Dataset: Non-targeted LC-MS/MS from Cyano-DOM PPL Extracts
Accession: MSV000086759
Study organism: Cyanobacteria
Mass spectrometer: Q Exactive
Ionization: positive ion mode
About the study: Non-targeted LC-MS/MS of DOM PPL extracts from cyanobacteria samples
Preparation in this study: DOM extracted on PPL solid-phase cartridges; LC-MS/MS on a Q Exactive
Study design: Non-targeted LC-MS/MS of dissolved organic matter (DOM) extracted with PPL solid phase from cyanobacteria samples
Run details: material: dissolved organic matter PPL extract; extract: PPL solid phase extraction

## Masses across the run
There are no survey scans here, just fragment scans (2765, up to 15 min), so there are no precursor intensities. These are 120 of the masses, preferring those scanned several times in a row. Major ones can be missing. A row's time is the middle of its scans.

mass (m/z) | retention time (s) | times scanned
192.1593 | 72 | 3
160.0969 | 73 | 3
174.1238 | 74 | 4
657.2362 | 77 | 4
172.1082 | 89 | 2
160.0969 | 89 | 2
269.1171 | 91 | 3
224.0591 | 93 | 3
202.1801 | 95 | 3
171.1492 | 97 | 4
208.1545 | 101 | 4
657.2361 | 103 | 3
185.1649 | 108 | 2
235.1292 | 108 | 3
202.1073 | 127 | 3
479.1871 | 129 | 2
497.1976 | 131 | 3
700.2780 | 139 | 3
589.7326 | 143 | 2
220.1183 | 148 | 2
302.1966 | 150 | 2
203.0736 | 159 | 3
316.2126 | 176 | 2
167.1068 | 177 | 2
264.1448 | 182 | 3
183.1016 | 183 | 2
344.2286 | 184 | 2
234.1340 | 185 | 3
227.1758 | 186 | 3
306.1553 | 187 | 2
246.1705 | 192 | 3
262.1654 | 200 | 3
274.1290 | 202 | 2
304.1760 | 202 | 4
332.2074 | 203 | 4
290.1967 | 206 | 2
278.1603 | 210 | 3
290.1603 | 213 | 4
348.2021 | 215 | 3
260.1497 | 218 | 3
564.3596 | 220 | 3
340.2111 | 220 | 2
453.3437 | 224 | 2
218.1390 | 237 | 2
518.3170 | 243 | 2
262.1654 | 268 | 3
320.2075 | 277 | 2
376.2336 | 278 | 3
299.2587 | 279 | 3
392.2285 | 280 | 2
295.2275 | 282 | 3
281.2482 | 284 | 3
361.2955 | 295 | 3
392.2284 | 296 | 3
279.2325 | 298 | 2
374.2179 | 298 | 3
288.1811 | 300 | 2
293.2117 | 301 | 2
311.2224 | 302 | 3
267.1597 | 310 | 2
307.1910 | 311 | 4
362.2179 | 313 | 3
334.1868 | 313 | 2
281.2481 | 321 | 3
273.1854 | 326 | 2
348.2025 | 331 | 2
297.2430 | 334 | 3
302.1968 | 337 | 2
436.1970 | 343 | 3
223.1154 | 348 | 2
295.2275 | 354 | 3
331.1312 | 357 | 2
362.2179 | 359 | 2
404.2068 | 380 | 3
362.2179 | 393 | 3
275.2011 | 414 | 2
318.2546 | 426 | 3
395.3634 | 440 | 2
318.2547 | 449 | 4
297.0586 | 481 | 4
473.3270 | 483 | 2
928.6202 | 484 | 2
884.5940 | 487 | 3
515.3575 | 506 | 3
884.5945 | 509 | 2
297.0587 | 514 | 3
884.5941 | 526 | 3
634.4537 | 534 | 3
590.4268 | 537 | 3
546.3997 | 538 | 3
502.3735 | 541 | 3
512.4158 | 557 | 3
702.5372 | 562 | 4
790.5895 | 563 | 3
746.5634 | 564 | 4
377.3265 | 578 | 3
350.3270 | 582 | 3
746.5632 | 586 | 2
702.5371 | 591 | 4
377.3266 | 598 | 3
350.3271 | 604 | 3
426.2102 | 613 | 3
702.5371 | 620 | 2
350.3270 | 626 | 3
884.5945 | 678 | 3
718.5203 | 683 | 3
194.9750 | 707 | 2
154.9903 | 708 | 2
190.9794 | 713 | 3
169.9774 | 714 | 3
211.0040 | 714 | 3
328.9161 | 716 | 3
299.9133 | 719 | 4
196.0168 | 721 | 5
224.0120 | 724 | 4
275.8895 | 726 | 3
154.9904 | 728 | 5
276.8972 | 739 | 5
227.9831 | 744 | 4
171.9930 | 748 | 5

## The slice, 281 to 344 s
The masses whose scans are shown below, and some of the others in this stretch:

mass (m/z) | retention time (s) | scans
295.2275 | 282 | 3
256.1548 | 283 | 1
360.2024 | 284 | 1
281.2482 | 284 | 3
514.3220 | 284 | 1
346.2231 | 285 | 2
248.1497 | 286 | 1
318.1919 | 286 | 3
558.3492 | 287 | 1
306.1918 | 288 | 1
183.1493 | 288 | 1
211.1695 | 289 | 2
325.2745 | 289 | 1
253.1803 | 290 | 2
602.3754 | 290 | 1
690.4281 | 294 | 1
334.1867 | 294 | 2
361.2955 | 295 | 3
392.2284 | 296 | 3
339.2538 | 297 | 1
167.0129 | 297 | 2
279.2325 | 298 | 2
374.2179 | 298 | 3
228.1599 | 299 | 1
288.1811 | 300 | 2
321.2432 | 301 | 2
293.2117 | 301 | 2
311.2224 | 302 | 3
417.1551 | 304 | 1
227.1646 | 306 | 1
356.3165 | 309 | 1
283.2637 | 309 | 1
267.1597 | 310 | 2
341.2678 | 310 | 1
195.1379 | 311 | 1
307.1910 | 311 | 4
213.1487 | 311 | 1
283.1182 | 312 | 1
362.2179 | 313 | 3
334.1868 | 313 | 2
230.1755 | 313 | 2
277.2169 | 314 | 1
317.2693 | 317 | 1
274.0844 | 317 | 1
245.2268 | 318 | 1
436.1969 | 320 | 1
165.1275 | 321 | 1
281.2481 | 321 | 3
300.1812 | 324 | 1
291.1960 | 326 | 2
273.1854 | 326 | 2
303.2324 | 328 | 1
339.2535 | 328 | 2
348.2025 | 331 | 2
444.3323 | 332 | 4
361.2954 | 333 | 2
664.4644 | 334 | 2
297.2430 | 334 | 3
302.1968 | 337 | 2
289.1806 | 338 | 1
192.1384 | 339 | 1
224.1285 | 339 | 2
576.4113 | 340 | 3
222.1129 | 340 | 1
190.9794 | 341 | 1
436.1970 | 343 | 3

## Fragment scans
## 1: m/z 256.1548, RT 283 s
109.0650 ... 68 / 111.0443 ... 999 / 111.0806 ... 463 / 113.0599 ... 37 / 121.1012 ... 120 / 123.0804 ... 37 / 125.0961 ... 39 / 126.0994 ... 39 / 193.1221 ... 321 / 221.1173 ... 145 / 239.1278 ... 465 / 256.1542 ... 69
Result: Likely formula C13H18O4 ([M+NH4]+, ion C13H22NO4+). Confidence 0.98.
Assigned peaks: 109.0650 C7H9O+; 111.0443 C6H7O2+; 111.0806 C7H11O+; 121.1012 C9H13+; 193.1221 C12H17O2+; 221.1173 C13H17O3+; 239.1278 C13H19O4+; 256.1542 C13H22NO4+ (precursor)

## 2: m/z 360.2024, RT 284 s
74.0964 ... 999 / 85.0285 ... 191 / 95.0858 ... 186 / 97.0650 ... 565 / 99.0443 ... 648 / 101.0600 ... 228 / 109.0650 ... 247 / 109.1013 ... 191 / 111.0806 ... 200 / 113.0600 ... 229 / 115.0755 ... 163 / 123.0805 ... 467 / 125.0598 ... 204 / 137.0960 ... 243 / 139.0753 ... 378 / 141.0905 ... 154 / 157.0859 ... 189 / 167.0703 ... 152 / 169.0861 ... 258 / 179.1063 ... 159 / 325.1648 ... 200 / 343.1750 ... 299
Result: Composition C17H30NO7+; not identified further. Confidence 0.97.
Assigned peaks: 85.0285 C4H5O2+; 95.0858 C7H11+; 97.0650 C6H9O+; 99.0443 C5H7O2+; 101.0600 C5H9O2+; 109.0650 C7H9O+; 109.1013 C8H13+; 111.0806 C7H11O+; 113.0600 C6H9O2+; 115.0755 C6H11O2+; 123.0805 C8H11O+; 125.0598 C7H9O2+; 137.0960 C9H13O+; 139.0753 C8H11O2+; 141.0905 C8H13O2+; 157.0859 C8H13O3+; 167.0703 C9H11O3+; 169.0861 C9H13O3+; 179.1063 C11H15O2+; 325.1648 C17H25O6+; 343.1750 C17H27O7+

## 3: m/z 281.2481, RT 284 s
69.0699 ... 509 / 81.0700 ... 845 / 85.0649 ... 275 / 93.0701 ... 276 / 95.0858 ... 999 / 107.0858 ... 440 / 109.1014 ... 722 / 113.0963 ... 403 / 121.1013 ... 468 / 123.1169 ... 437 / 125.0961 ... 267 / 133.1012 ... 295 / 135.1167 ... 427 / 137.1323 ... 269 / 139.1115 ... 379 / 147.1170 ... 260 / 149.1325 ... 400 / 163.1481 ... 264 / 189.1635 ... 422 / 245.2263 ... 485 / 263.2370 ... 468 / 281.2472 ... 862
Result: Composition C18H33O2+; not identified further. Confidence 1.00.
Assigned peaks: 69.0699 C5H9+; 81.0700 C6H9+; 85.0649 C5H9O+; 93.0701 C7H9+; 95.0858 C7H11+; 107.0858 C8H11+; 109.1014 C8H13+; 113.0963 C7H13O+; 121.1013 C9H13+; 123.1169 C9H15+; 125.0961 C8H13O+; 133.1012 C10H13+; 135.1167 C10H15+; 137.1323 C10H17+; 139.1115 C9H15O+; 147.1170 C11H15+; 149.1325 C11H17+; 163.1481 C12H19+; 245.2263 C18H29+; 263.2370 C18H31O+; 281.2472 C18H33O2+ (precursor)

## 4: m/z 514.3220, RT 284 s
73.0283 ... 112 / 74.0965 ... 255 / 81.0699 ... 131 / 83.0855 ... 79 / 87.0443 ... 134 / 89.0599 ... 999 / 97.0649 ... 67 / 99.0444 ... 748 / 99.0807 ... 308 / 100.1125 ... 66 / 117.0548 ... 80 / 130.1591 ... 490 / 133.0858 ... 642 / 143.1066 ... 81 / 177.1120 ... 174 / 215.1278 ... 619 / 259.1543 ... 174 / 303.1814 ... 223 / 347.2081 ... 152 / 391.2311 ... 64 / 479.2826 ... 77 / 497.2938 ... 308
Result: Composition C23H48NO11+; not identified further. Confidence 0.99.
Assigned peaks: 73.0283 C3H5O2+; 81.0699 C6H9+; 83.0855 C6H11+; 87.0443 C4H7O2+; 89.0599 C4H9O2+; 97.0649 C6H9O+; 99.0444 C5H7O2+; 99.0807 C6H11O+; 117.0548 C5H9O3+; 133.0858 C6H13O3+; 143.1066 C8H15O2+; 177.1120 C8H17O4+; 215.1278 C11H19O4+; 259.1543 C13H23O5+; 479.2826 C23H43O10+; 497.2938 C23H45O11+

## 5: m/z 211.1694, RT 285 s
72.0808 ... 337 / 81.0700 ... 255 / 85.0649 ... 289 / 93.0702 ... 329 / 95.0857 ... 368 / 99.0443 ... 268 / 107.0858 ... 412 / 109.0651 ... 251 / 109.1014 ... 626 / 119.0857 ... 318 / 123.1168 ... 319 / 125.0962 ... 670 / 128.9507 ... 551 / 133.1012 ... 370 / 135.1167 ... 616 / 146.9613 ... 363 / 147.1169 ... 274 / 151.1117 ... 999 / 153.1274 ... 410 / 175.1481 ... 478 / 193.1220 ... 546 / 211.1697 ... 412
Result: Likely formula C13H22O2 ([M+H]+, ion C13H23O2+). Confidence 0.98.
Assigned peaks: 81.0700 C6H9+; 85.0649 C5H9O+; 93.0702 C7H9+; 95.0857 C7H11+; 99.0443 C5H7O2+; 107.0858 C8H11+; 109.0651 C7H9O+; 109.1014 C8H13+; 123.1168 C9H15+; 125.0962 C8H13O+; 133.1012 C10H13+; 135.1167 C10H15+; 147.1169 C11H15+; 151.1117 C10H15O+; 153.1274 C10H17O+; 175.1481 C13H19+; 211.1697 C13H23O2+ (precursor)

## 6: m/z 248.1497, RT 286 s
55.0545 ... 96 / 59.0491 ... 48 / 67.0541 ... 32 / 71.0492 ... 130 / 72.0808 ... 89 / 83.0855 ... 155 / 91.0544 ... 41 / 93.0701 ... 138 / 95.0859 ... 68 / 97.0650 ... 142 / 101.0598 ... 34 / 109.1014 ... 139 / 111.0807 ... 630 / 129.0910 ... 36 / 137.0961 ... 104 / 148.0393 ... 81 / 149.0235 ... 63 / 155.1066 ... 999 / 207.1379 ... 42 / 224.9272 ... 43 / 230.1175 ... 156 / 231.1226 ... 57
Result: Likely formula C11H18O5 ([M+NH4]+, ion C11H22NO5+). Confidence 0.97.
Assigned peaks: 55.0545 C4H7+; 59.0491 C3H7O+; 71.0492 C4H7O+; 83.0855 C6H11+; 91.0544 C7H7+; 93.0701 C7H9+; 95.0859 C7H11+; 97.0650 C6H9O+; 109.1014 C8H13+; 111.0807 C7H11O+; 137.0961 C9H13O+; 155.1066 C9H15O2+

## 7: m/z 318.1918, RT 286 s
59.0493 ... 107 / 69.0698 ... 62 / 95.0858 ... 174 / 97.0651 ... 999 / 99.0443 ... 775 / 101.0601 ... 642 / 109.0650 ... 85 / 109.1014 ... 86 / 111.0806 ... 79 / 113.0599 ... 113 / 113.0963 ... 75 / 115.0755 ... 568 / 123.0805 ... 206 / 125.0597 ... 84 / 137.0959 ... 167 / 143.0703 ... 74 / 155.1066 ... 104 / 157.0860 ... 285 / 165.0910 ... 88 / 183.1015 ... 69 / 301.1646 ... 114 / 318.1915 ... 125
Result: Composition C15H28NO6+; not identified further. Confidence 0.98.
Assigned peaks: 59.0493 C3H7O+; 69.0698 C5H9+; 95.0858 C7H11+; 97.0651 C6H9O+; 99.0443 C5H7O2+; 101.0601 C5H9O2+; 109.0650 C7H9O+; 109.1014 C8H13+; 111.0806 C7H11O+; 113.0599 C6H9O2+; 113.0963 C7H13O+; 115.0755 C6H11O2+; 123.0805 C8H11O+; 125.0597 C7H9O2+; 137.0959 C9H13O+; 143.0703 C7H11O3+; 155.1066 C9H15O2+; 157.0860 C8H13O3+; 165.0910 C10H13O2+; 183.1015 C10H15O3+; 301.1646 C15H25O6+; 318.1915 C15H28NO6+ (precursor)

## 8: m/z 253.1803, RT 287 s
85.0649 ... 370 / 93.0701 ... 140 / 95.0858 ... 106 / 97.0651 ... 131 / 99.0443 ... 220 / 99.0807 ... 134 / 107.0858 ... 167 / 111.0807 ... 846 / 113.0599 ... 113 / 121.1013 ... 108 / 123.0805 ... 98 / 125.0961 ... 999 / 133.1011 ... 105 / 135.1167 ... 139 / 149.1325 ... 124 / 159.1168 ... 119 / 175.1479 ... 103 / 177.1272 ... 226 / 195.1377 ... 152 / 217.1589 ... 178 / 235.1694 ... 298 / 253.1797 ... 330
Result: Composition C15H25O3+; not identified further. Confidence 1.00.
Assigned peaks: 85.0649 C5H9O+; 93.0701 C7H9+; 95.0858 C7H11+; 97.0651 C6H9O+; 99.0443 C5H7O2+; 99.0807 C6H11O+; 107.0858 C8H11+; 111.0807 C7H11O+; 113.0599 C6H9O2+; 121.1013 C9H13+; 123.0805 C8H11O+; 125.0961 C8H13O+; 133.1011 C10H13+; 135.1167 C10H15+; 149.1325 C11H17+; 159.1168 C12H15+; 175.1479 C13H19+; 177.1272 C12H17O+; 195.1377 C12H19O2+; 217.1589 C15H21O+; 235.1694 C15H23O2+; 253.1797 C15H25O3+ (precursor)

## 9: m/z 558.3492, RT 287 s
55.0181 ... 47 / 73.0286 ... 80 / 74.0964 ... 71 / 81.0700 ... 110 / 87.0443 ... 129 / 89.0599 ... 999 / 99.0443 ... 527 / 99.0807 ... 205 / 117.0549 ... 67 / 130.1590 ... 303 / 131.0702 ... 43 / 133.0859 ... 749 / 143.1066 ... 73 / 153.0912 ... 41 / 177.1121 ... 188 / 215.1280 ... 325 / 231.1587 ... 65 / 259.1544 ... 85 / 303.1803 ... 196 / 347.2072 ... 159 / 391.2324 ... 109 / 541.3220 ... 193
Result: Composition C25H52NO12+; not identified further. Confidence 1.00.
Assigned peaks: 55.0181 C3H3O+; 73.0286 C3H5O2+; 81.0700 C6H9+; 87.0443 C4H7O2+; 89.0599 C4H9O2+; 99.0443 C5H7O2+; 99.0807 C6H11O+; 117.0549 C5H9O3+; 131.0702 C6H11O3+; 133.0859 C6H13O3+; 143.1066 C8H15O2+; 153.0912 C9H13O2+; 177.1121 C8H17O4+; 215.1280 C11H19O4+; 231.1587 C12H23O4+; 259.1544 C13H23O5+; 303.1803 C15H27O6+; 541.3220 C25H49O12+

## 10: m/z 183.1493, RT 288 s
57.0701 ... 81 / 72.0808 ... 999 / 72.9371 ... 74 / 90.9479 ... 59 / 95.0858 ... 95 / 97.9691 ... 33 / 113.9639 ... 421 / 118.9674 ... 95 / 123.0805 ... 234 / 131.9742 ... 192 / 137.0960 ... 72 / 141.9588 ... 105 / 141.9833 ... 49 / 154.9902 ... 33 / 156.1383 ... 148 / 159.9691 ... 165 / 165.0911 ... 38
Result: Likely formula C10H18N2O ([M+H]+, ion C10H19N2O+). Confidence 0.93.
Assigned peaks: 57.0701 C4H9+; 72.0808 C4H10N+; 95.0858 C7H11+; 123.0805 C8H11O+; 137.0960 C9H13O+; 156.1383 C9H18NO+

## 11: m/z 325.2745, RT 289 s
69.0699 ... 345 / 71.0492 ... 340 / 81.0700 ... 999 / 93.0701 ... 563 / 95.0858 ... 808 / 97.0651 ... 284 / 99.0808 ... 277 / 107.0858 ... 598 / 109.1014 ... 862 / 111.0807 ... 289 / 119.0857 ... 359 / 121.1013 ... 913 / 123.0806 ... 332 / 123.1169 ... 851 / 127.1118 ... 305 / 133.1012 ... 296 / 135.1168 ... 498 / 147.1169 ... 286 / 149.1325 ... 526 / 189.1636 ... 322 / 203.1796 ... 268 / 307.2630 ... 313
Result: Level 3: related to FA 20:2, with +O (+15.9949 Da). So [M+H]+ of C20H36O3. The formula is firmer than the structure.
Assigned peaks: 81.0700 C6H9+; 93.0701 C7H9+; 95.0858 C7H11+; 97.0651 C6H9O+; 99.0808 C6H11O+; 107.0858 C8H11+; 109.1014 C8H13+; 111.0807 C7H11O+; 119.0857 C9H11+; 121.1013 C9H13+; 123.0806 C8H11O+; 123.1169 C9H15+; 127.1118 C8H15O+; 133.1012 C10H13+; 135.1168 C10H15+; 147.1169 C11H15+; 149.1325 C11H17+; 307.2630 C20H35O2+

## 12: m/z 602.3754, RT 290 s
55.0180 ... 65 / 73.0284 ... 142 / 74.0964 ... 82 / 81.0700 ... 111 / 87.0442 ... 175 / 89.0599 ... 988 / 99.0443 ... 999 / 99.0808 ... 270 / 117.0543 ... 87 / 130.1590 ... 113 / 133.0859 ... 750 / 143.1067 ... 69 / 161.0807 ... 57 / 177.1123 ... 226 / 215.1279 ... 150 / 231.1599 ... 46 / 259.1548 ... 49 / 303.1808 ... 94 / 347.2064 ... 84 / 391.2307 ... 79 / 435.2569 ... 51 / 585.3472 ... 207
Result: Likely formula C27H52O13 ([M+NH4]+, ion C27H56NO13+). Confidence 0.98.
Assigned peaks: 55.0180 C3H3O+; 73.0284 C3H5O2+; 81.0700 C6H9+; 87.0442 C4H7O2+; 89.0599 C4H9O2+; 99.0443 C5H7O2+; 99.0808 C6H11O+; 117.0543 C5H9O3+; 133.0859 C6H13O3+; 143.1067 C8H15O2+; 161.0807 C7H13O4+; 177.1123 C8H17O4+; 215.1279 C11H19O4+; 231.1599 C12H23O4+; 259.1548 C13H23O5+; 303.1808 C15H27O6+; 585.3472 C27H53O13+

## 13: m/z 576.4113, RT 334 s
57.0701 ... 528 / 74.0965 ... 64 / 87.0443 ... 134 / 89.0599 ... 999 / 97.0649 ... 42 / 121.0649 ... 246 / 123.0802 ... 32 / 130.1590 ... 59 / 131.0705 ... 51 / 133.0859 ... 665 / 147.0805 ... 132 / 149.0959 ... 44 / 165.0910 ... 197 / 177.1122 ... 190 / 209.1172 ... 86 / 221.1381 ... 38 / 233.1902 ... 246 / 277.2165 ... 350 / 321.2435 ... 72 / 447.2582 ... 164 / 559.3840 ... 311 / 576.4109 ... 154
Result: Composition C30H58NO9+; not identified further. Confidence 1.00.
Assigned peaks: 57.0701 C4H9+; 87.0443 C4H7O2+; 89.0599 C4H9O2+; 97.0649 C6H9O+; 121.0649 C8H9O+; 131.0705 C6H11O3+; 133.0859 C6H13O3+; 147.0805 C10H11O+; 149.0959 C10H13O+; 165.0910 C10H13O2+; 177.1122 C8H17O4+; 209.1172 C12H17O3+; 233.1902 C16H25O+; 277.2165 C18H29O2+; 447.2582 C22H39O9+; 559.3840 C30H55O9+; 576.4109 C30H58NO9+ (precursor)

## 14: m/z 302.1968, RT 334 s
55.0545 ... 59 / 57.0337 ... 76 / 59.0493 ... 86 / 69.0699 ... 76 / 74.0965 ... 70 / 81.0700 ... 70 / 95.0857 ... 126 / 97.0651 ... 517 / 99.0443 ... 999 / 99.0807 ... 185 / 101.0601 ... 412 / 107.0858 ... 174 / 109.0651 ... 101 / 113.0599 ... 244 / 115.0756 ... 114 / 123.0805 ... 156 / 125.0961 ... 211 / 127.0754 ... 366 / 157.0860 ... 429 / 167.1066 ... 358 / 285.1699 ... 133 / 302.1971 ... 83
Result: Composition C15H28NO5+; not identified further. Confidence 0.97.
Assigned peaks: 55.0545 C4H7+; 57.0337 C3H5O+; 59.0493 C3H7O+; 69.0699 C5H9+; 81.0700 C6H9+; 95.0857 C7H11+; 97.0651 C6H9O+; 99.0443 C5H7O2+; 99.0807 C6H11O+; 101.0601 C5H9O2+; 107.0858 C8H11+; 109.0651 C7H9O+; 113.0599 C6H9O2+; 115.0756 C6H11O2+; 123.0805 C8H11O+; 125.0961 C8H13O+; 127.0754 C7H11O2+; 157.0860 C8H13O3+; 167.1066 C10H15O2+; 285.1699 C15H25O5+; 302.1971 C15H28NO5+ (precursor)

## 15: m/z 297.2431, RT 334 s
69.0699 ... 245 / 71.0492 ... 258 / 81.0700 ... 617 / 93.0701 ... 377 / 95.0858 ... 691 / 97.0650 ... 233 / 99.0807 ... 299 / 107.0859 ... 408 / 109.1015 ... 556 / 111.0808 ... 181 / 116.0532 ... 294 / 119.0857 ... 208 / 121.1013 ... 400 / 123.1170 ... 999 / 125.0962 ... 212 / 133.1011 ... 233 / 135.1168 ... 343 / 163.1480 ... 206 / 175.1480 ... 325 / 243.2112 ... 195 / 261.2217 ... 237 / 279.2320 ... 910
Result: Composition C18H33O3+; not identified further. Confidence 1.00.
Assigned peaks: 69.0699 C5H9+; 71.0492 C4H7O+; 81.0700 C6H9+; 93.0701 C7H9+; 95.0858 C7H11+; 97.0650 C6H9O+; 99.0807 C6H11O+; 107.0859 C8H11+; 109.1015 C8H13+; 111.0808 C7H11O+; 119.0857 C9H11+; 121.1013 C9H13+; 123.1170 C9H15+; 125.0962 C8H13O+; 133.1011 C10H13+; 135.1168 C10H15+; 163.1480 C12H19+; 243.2112 C18H27+; 261.2217 C18H29O+; 279.2320 C18H31O2+

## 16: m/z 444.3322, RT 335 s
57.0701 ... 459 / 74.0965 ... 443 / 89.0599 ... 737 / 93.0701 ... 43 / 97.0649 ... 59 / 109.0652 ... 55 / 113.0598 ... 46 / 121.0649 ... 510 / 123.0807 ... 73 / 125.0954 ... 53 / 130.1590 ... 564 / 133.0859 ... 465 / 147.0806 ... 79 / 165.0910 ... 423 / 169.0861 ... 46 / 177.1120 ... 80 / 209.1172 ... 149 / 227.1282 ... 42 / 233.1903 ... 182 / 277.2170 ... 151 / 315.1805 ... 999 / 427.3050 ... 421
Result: Composition C24H46NO6+; not identified further. Confidence 0.98.
Assigned peaks: 57.0701 C4H9+; 93.0701 C7H9+; 97.0649 C6H9O+; 109.0652 C7H9O+; 113.0598 C6H9O2+; 121.0649 C8H9O+; 123.0807 C8H11O+; 125.0954 C8H13O+; 147.0806 C10H11O+; 165.0910 C10H13O2+; 169.0861 C9H13O3+; 209.1172 C12H17O3+; 227.1282 C12H19O4+; 233.1903 C16H25O+; 315.1805 C16H27O6+; 427.3050 C24H43O6+

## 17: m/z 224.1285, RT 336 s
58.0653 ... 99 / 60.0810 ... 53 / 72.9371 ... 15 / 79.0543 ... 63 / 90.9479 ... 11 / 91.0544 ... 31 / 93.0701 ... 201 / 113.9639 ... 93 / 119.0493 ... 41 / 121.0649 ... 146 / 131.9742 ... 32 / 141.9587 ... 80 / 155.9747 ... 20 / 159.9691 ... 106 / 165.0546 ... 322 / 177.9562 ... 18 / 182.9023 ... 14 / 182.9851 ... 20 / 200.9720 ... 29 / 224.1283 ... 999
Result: Composition C12H18NO3+; not identified further. Confidence 1.00.
Assigned peaks: 58.0653 C3H8N+; 60.0810 C3H10N+; 79.0543 C6H7+; 91.0544 C7H7+; 93.0701 C7H9+; 119.0493 C8H7O+; 121.0649 C8H9O+; 165.0546 C9H9O3+; 224.1283 C12H18NO3+ (precursor)

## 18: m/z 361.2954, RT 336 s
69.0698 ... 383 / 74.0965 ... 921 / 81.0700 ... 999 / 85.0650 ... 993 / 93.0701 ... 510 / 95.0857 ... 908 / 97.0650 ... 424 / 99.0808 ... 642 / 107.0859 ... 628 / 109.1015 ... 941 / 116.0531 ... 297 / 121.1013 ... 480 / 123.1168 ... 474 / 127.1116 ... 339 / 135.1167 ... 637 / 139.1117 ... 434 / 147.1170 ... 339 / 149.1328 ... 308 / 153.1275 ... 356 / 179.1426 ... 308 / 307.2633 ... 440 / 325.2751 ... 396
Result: Likely formula C20H40O5 ([M+H]+, ion C20H41O5+). Confidence 0.92.
Assigned peaks: 69.0698 C5H9+; 81.0700 C6H9+; 85.0650 C5H9O+; 93.0701 C7H9+; 95.0857 C7H11+; 97.0650 C6H9O+; 99.0808 C6H11O+; 107.0859 C8H11+; 109.1015 C8H13+; 121.1013 C9H13+; 123.1168 C9H15+; 127.1116 C8H15O+; 135.1167 C10H15+; 139.1117 C9H15O+; 147.1170 C11H15+; 149.1328 C11H17+; 153.1275 C10H17O+; 179.1426 C12H19O+; 307.2633 C20H35O2+; 325.2751 C20H37O3+

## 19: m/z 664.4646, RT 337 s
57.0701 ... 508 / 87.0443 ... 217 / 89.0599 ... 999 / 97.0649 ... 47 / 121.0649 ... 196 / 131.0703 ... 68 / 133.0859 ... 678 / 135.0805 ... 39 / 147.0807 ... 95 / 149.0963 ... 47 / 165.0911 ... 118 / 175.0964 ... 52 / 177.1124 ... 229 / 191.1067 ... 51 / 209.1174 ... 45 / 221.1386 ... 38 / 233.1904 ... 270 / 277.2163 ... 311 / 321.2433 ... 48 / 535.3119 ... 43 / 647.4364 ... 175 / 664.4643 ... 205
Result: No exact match. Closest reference: Nonoxynol-9, CCCCCCCCCc1ccc(OCCOCCOCCOCCOCCOCCOCCOCCOCCO)cc1 ([M+NH4]+ 634.4525), shifted by +30.0106 (+CH2O). So [M+NH4]+ of C34H62O11. The link is tentative.
Assigned peaks: 57.0701 C4H9+; 87.0443 C4H7O2+; 89.0599 C4H9O2+; 121.0649 C8H9O+; 131.0703 C6H11O3+; 133.0859 C6H13O3+; 135.0805 C9H11O+; 147.0807 C10H11O+; 149.0963 C10H13O+; 165.0911 C10H13O2+; 175.0964 C8H15O4+; 177.1124 C8H17O4+; 191.1067 C12H15O2+; 209.1174 C12H17O3+; 221.1386 C10H21O5+; 277.2163 C18H29O2+; 321.2433 C20H33O3+; 647.4364 C34H63O11+; 664.4643 C34H66NO11+ (precursor)

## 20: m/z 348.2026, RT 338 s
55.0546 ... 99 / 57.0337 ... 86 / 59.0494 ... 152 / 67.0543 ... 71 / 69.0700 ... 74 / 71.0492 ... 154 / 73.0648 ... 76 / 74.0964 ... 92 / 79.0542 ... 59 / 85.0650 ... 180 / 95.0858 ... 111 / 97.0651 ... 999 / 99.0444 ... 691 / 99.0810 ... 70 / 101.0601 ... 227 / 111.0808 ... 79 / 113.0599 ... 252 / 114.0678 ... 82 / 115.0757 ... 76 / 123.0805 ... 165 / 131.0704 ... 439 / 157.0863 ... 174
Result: Likely formula C16H26O7 ([M+NH4]+, ion C16H30NO7+). Confidence 0.91.
Assigned peaks: 55.0546 C4H7+; 57.0337 C3H5O+; 59.0494 C3H7O+; 67.0543 C5H7+; 69.0700 C5H9+; 71.0492 C4H7O+; 73.0648 C4H9O+; 79.0542 C6H7+; 85.0650 C5H9O+; 95.0858 C7H11+; 97.0651 C6H9O+; 99.0444 C5H7O2+; 99.0810 C6H11O+; 101.0601 C5H9O2+; 111.0808 C7H11O+; 113.0599 C6H9O2+; 115.0757 C6H11O2+; 123.0805 C8H11O+; 131.0704 C6H11O3+; 157.0863 C8H13O3+

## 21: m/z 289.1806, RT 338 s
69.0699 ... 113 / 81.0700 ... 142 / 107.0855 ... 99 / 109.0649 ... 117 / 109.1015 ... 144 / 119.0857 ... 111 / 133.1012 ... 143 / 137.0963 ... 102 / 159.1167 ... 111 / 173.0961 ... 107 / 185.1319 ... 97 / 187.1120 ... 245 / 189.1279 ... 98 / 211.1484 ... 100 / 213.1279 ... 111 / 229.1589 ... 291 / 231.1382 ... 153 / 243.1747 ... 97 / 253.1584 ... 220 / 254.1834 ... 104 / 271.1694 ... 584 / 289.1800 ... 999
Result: Composition C18H25O3+; not identified further. Confidence 1.00.
Assigned peaks: 69.0699 C5H9+; 81.0700 C6H9+; 107.0855 C8H11+; 109.0649 C7H9O+; 109.1015 C8H13+; 119.0857 C9H11+; 133.1012 C10H13+; 137.0963 C9H13O+; 159.1167 C12H15+; 173.0961 C12H13O+; 185.1319 C14H17+; 187.1120 C13H15O+; 189.1279 C13H17O+; 211.1484 C16H19+; 213.1279 C15H17O+; 229.1589 C16H21O+; 231.1382 C15H19O2+; 243.1747 C17H23O+; 253.1584 C18H21O+; 271.1694 C18H23O2+; 289.1800 C18H25O3+ (precursor)
Structure candidates for C18H24O3 [M+H]+, most likely first: CC(=O)C=CC=C(C)C=CC1=C(C)C(=O)C(O)CC1(C)C, p=0.38; something else, p=0.62

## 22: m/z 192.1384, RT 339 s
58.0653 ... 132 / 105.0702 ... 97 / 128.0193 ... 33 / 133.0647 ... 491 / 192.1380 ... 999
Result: Composition C12H18NO+; not identified further. Confidence 0.91.
Assigned peaks: 58.0653 C3H8N+; 105.0702 C8H9+; 133.0647 C9H9O+; 192.1380 C12H18NO+ (precursor)

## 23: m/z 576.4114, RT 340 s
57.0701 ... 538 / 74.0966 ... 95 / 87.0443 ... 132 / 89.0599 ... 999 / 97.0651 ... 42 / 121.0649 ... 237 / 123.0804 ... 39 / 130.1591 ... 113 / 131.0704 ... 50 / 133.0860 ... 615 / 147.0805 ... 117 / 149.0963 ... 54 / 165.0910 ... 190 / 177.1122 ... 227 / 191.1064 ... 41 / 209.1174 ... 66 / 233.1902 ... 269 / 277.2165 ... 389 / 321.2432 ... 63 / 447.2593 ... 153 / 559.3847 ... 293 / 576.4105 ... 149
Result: Composition C30H58NO9+; not identified further. Confidence 1.00.
Assigned peaks: 57.0701 C4H9+; 87.0443 C4H7O2+; 89.0599 C4H9O2+; 97.0651 C6H9O+; 121.0649 C8H9O+; 131.0704 C6H11O3+; 133.0860 C6H13O3+; 147.0805 C10H11O+; 149.0963 C10H13O+; 165.0910 C10H13O2+; 177.1122 C8H17O4+; 191.1064 C12H15O2+; 209.1174 C12H17O3+; 233.1902 C16H25O+; 277.2165 C18H29O2+; 447.2593 C22H39O9+; 559.3847 C30H55O9+; 576.4105 C30H58NO9+ (precursor)

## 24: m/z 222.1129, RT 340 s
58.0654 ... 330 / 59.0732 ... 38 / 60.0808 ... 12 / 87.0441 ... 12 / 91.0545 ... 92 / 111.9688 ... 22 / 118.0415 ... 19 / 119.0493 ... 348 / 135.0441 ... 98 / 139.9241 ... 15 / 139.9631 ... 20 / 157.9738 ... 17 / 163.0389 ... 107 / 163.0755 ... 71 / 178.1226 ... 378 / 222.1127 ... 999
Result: Composition C12H16NO3+; not identified further. Confidence 1.00.
Assigned peaks: 58.0654 C3H8N+; 91.0545 C7H7+; 119.0493 C8H7O+; 135.0441 C8H7O2+; 163.0389 C9H7O3+; 163.0755 C10H11O2+; 178.1226 C11H16NO+; 222.1127 C12H16NO3+ (precursor)
Structure candidates for C12H16NO3 [M]+, most likely first: C[N+](C)(C)CC(=O)c1ccc(C(=O)O)cc1 (in silico), p=0.09; C[N+](C)(C)C(C(=O)O)C(=O)c1ccccc1 (in silico), p=0.07; something else, p=0.84

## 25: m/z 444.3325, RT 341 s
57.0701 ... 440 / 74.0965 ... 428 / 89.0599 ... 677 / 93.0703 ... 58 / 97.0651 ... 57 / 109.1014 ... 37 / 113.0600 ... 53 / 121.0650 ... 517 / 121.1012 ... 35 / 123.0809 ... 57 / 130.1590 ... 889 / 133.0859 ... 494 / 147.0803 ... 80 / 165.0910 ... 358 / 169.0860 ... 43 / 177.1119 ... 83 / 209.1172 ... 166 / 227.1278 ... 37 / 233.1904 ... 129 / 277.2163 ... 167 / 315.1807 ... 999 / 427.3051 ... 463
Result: Composition C24H46NO6+; not identified further. Confidence 0.98.
Assigned peaks: 57.0701 C4H9+; 93.0703 C7H9+; 97.0651 C6H9O+; 113.0600 C6H9O2+; 121.0650 C8H9O+; 123.0809 C8H11O+; 147.0803 C10H11O+; 165.0910 C10H13O2+; 169.0860 C9H13O3+; 209.1172 C12H17O3+; 233.1904 C16H25O+; 315.1807 C16H27O6+; 427.3051 C24H43O6+

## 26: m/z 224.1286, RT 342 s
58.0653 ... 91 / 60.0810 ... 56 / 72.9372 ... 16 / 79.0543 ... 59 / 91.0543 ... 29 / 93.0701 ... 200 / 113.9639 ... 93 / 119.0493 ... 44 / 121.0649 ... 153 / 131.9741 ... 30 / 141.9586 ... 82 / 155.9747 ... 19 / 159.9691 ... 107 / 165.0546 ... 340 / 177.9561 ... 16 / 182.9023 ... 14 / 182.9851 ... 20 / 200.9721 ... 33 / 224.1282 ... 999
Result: Composition C12H18NO3+; not identified further. Confidence 1.00.
Assigned peaks: 58.0653 C3H8N+; 60.0810 C3H10N+; 79.0543 C6H7+; 91.0543 C7H7+; 93.0701 C7H9+; 119.0493 C8H7O+; 121.0649 C8H9O+; 165.0546 C9H9O3+; 224.1282 C12H18NO3+ (precursor)

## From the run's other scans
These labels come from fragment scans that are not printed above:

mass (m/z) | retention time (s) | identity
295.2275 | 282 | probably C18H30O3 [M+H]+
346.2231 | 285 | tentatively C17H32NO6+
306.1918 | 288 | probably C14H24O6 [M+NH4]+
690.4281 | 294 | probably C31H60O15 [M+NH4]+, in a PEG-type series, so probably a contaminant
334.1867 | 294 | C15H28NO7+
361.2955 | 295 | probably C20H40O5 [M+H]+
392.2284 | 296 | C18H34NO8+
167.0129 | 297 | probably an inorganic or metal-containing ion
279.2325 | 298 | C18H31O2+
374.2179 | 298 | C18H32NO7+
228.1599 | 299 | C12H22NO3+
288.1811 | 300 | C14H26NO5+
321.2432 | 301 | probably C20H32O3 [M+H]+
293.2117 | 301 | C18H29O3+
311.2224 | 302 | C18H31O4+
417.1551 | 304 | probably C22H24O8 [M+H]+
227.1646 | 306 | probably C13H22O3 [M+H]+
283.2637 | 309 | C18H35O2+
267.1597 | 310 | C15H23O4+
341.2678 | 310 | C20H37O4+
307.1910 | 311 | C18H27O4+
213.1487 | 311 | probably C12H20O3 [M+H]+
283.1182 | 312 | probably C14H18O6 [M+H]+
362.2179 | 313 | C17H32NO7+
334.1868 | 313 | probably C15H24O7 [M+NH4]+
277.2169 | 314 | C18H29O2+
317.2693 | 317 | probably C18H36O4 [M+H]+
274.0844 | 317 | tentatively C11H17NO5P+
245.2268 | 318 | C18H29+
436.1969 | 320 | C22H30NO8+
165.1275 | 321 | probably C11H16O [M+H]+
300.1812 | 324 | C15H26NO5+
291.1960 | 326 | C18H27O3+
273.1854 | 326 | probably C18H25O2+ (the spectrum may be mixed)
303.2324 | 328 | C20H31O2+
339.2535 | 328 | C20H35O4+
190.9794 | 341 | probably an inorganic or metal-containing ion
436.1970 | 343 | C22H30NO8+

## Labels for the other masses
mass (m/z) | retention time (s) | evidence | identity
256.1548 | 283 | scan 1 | probably C13H18O4 [M+NH4]+
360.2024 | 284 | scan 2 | C17H30NO7+
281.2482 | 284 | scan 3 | C18H33O2+
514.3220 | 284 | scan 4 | C23H48NO11+, in a PEG-type series, so probably a contaminant
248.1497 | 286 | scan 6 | probably C11H18O5 [M+NH4]+
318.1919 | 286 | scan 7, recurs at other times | C15H28NO6+ (perhaps background, or a peak's tail)
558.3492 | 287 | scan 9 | C25H52NO12+, in a PEG-type series, so probably a contaminant
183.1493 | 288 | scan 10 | probably C10H18N2O [M+H]+
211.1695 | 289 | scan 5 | probably C13H22O2 [M+H]+
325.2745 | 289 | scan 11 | probably C20H36O3 [M+H]+
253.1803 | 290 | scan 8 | C15H25O3+
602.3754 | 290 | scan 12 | probably C27H52O13 [M+NH4]+, in a PEG-type series, so probably a contaminant
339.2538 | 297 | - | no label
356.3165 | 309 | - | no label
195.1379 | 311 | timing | probably [M+H-H2O]+ of the molecule that gives 213.1487 (C12H20O3)
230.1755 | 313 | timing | probably [M+NH4]+ of the molecule that gives 213.1487 (C12H20O3)
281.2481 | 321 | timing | probably [M+H-2H2O]+ of the molecule that gives 317.2693 (C18H36O4)
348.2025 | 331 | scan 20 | probably C16H26O7 [M+NH4]+
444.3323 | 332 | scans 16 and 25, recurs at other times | C24H46NO6+ (perhaps background, or a peak's tail)
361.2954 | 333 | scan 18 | probably C20H40O5 [M+H]+
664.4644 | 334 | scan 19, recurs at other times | probably C34H62O11 [M+NH4]+ (perhaps background, or a peak's tail)
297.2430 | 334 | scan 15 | C18H33O3+
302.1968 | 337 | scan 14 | C15H28NO5+
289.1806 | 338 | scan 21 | C18H25O3+
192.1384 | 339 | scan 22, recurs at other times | C12H18NO+ (perhaps background, or a peak's tail)
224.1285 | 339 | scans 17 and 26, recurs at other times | C12H18NO3+ (perhaps background, or a peak's tail)
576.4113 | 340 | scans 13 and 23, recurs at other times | C30H58NO9+ (perhaps background, or a peak's tail)
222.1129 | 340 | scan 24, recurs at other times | C12H16NO3+ (perhaps background, or a peak's tail)

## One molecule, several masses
- At 311 s, 3 masses probably come from one molecule, C12H20O3: 213.1487 [M+H]+, 230.1755 [M+NH4]+ and 195.1379 [M+H-H2O]+.
- At 317 s, 2 masses probably come from one molecule, C18H36O4: 317.2693 [M+H]+ and 281.2481 [M+H-2H2O]+.